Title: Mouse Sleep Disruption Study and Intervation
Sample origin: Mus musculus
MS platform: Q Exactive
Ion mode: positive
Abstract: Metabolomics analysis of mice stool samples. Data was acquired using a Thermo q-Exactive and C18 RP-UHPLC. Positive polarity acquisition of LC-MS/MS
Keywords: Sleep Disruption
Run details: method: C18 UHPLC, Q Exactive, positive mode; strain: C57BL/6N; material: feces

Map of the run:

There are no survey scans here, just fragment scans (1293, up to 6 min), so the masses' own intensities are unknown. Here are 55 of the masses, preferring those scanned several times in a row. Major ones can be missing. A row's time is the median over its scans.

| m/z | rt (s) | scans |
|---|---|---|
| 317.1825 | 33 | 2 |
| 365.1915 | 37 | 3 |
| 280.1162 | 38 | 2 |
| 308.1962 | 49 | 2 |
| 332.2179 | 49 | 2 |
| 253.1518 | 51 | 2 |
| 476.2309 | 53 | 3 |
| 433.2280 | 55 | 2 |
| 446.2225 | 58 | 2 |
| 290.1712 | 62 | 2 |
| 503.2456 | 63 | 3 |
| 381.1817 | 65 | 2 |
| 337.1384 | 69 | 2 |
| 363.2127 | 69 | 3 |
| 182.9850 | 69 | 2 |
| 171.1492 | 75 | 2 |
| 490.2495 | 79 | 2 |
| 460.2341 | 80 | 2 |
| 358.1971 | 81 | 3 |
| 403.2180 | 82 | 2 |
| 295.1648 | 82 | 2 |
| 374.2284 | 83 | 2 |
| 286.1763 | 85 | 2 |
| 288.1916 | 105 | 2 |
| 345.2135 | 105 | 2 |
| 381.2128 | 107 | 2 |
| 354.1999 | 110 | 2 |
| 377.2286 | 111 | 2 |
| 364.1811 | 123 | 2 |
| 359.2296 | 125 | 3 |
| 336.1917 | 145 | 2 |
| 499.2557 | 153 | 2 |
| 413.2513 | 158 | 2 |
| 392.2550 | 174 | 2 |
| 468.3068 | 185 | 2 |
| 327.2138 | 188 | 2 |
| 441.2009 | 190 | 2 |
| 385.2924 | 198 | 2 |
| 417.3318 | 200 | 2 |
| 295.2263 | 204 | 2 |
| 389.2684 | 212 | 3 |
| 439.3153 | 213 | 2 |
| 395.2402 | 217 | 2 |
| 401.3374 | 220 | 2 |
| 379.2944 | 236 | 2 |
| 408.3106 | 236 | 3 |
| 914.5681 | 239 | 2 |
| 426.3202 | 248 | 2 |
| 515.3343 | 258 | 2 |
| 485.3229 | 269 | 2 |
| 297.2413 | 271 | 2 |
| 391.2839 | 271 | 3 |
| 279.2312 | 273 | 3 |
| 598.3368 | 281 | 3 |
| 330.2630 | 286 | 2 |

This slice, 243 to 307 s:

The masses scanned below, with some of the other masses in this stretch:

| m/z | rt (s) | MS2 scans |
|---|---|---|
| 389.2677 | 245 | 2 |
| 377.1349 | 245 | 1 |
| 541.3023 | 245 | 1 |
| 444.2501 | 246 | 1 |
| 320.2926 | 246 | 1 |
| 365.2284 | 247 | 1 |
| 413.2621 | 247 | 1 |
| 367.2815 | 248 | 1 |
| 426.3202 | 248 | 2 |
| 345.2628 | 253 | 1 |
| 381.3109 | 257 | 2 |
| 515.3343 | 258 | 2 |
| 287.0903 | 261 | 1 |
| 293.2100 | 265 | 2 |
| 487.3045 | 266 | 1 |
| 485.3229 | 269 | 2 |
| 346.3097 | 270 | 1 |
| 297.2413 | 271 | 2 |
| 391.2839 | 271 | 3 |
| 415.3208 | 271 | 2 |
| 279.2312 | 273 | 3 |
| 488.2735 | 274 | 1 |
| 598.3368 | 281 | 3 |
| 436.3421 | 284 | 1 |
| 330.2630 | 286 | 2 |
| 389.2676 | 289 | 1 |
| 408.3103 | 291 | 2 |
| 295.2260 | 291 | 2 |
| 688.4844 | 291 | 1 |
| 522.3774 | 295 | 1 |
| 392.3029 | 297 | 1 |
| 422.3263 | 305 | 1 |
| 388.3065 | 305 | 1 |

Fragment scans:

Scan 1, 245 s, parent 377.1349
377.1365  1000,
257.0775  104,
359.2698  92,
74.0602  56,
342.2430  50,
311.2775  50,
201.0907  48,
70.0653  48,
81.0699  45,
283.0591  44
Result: Fragments with one fitting formula: 81.0699 C6H9+, 74.0602 C3H8NO+, 70.0653 C4H8N+. Possible markers: 70.0653 (proline immonium). No confident formula. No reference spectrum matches.

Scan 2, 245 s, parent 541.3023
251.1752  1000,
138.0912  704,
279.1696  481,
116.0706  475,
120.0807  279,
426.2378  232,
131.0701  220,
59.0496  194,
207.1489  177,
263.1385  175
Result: Likely formula C29H40N4O6 ([M+H]+, ion C29H41N4O6+). (p = 0.74).
Peak formulas, by exact mass: 59.0496 = C3H7O+; 116.0706 = C5H10NO2+; 120.0807 = C8H10N+; 131.0701 = C6H11O3+; 138.0912 = C8H12NO+; 207.1489 = C12H19N2O+; 251.1752 = C14H23N2O2+; 263.1385 = C14H19N2O3+; 279.1696 = C15H23N2O3+; 426.2378 = C24H32N3O4+ (C5H9NO2 lost)

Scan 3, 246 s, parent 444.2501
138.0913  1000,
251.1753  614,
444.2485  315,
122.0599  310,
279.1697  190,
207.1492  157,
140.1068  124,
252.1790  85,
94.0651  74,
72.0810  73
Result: Fragments with one fitting formula: 94.0651 C6H8N+, 72.0810 C4H10N+. Candidate ion formulas, none certain: C24H34N3O5+ 0.09. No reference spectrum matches.

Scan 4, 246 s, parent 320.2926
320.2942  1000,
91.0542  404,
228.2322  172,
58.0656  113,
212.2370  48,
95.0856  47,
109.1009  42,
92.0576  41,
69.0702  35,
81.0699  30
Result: Likely formula C21H38NO ([M]+, ion C21H38NO+). (p = 0.90). Likely class: Benzene and substituted derivatives.
Peak formulas, by exact mass: 58.0656 = C3H8N+; 69.0702 = C5H9+; 81.0699 = C6H9+; 91.0542 = C7H7+; 95.0856 = C7H11+; 109.1009 = C8H13+; 212.2370 = C14H30N+ (C7H8O lost); 228.2322 = C14H30NO+ (C7H8 lost); 320.2942 = precursor
Ranked candidates for C21H38NO [M]+: benzyl-(12-hydroxydodecyl)-dimethylazanium, C[N+](C)(CCCCCCCCCCCCO)Cc1ccccc1 0.48; benzyl-(2-hydroxydodecyl)-dimethylazanium, CCCCCCCCCCC(O)C[N+](C)(C)Cc1ccccc1 0.12; benzyl-(11-hydroxydodecyl)-dimethylazanium, CC(O)CCCCCCCCCC[N+](C)(C)Cc1ccccc1 0.10; not listed 0.30

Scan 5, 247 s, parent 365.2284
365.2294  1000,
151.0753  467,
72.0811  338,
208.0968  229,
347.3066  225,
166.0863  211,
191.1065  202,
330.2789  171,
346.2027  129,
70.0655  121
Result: Fragments with one fitting formula: 72.0811 C4H10N+, 70.0655 C4H8N+. Possible markers: 70.0655 (proline immonium). No confident formula. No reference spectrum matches.

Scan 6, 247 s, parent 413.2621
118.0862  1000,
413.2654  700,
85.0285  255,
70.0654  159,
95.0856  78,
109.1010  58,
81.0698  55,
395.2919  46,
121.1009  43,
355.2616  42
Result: Fragments with one fitting formula: 118.0862 C5H12NO2+, 109.1010 C8H13+, 95.0856 C7H11+, 85.0285 C4H5O2+, 81.0698 C6H9+, 70.0654 C4H8N+. Possible markers: 70.0654 (proline immonium). Candidate ion formulas, none certain: C21H37N2O6+ 0.08. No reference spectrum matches.

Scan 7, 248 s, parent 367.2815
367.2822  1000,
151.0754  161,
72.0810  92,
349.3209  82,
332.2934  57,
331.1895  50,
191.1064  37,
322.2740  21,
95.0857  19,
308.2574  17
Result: Fragments with one fitting formula: 95.0857 C7H11+, 72.0810 C4H10N+. No confident formula. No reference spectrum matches.

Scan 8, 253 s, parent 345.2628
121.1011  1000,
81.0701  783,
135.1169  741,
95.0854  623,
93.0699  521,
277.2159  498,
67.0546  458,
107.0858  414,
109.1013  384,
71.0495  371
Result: A weak lead: FA 18:1;O3 methyl ester, C19H36O5, [M+H]+. (p = 0.52).
Peak formulas, by exact mass: 67.0546 = C5H7+; 71.0495 = C4H7O+; 81.0701 = C6H9+; 93.0699 = C7H9+; 95.0854 = C7H11+; 107.0858 = C8H11+; 109.1013 = C8H13+; 121.1011 = C9H13+; 135.1169 = C10H15+; 277.2159 = C18H29O2+

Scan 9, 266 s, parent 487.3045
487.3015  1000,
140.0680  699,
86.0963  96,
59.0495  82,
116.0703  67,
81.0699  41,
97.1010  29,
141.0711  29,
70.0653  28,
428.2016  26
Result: Fragments with one fitting formula: 116.0703 C5H10NO2+, 86.0963 C5H12N+, 81.0699 C6H9+, 59.0495 C3H7O+. No confident formula. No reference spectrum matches.

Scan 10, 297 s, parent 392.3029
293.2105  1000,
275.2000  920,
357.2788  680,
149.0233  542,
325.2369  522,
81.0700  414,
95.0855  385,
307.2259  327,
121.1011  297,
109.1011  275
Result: Likely formula C20H38O6 ([M+NH4]+, ion C20H42NO6+). (p = 0.74).
Peak formulas, by exact mass: 81.0700 = C6H9+; 95.0855 = C7H11+; 109.1011 = C8H13+; 121.1011 = C9H13+; 275.2000 = C18H27O2+; 293.2105 = C18H29O3+; 307.2259 = C19H31O3+; 325.2369 = C19H33O4+
Ranked candidates for C20H38O6 [M+NH4]+: COC(CCCCCCCC(=O)O)C(CCCCCCCC(=O)O)OC (in silico) 0.10; Dimethyl (+/-)-phloionate, COC(=O)CCCCCCCC(O)C(O)CCCCCCCC(=O)OC 0.03; not listed 0.87

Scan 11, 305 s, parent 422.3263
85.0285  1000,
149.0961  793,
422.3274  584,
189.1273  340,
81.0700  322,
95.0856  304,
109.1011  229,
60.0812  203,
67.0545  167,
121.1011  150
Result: Ion formula C25H44NO4+; adduct and structure open. (p = 1.00).
Peak formulas, by exact mass: 60.0812 = C3H10N+; 67.0545 = C5H7+; 81.0700 = C6H9+; 85.0285 = C4H5O2+; 95.0856 = C7H11+; 109.1011 = C8H13+; 121.1011 = C9H13+; 149.0961 = C10H13O+; 189.1273 = C13H17O+; 422.3274 = precursor

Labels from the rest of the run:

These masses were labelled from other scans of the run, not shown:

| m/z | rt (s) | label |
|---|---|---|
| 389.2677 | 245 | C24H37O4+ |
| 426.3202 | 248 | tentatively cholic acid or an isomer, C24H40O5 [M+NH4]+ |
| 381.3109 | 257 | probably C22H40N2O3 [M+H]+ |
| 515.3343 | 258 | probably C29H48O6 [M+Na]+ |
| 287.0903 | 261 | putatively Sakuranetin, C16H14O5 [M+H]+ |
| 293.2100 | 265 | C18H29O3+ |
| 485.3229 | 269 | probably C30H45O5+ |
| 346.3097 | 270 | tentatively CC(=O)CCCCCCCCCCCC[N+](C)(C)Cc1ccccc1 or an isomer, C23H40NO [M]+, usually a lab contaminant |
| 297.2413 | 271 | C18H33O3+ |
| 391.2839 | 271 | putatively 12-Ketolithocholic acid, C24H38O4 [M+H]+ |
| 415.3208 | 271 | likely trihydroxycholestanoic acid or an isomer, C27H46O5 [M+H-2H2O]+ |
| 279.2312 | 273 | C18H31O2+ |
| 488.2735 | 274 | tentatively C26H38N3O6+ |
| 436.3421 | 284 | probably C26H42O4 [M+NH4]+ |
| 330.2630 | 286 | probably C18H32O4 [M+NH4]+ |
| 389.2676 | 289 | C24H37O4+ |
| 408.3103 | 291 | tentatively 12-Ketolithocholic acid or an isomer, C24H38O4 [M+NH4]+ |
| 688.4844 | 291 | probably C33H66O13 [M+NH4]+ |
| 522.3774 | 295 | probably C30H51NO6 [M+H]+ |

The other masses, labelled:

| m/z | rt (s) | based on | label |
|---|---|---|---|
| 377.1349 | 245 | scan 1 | unassigned |
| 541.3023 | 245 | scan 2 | probably C29H40N4O6 [M+H]+ |
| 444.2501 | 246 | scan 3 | unassigned |
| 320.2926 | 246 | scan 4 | probably C21H38NO [M]+ |
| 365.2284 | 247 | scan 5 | unassigned |
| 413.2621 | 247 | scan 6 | unassigned |
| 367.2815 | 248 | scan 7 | unassigned |
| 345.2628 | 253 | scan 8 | tentatively FA 18:1;O3 methyl ester, C19H36O5 [M+H]+ |
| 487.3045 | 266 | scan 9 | unassigned |
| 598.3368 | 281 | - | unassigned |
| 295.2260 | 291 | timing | probably [M+H-H2O]+ of the molecule that gives 330.2630 (C18H32O4) |
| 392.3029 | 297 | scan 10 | probably C20H38O6 [M+NH4]+ |
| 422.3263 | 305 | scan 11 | C25H44NO4+ |
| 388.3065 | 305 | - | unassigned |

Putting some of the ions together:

- At 286 s, 2 masses probably come from one molecule, C18H32O4: 330.2630 [M+NH4]+ and 295.2260 [M+H-H2O]+.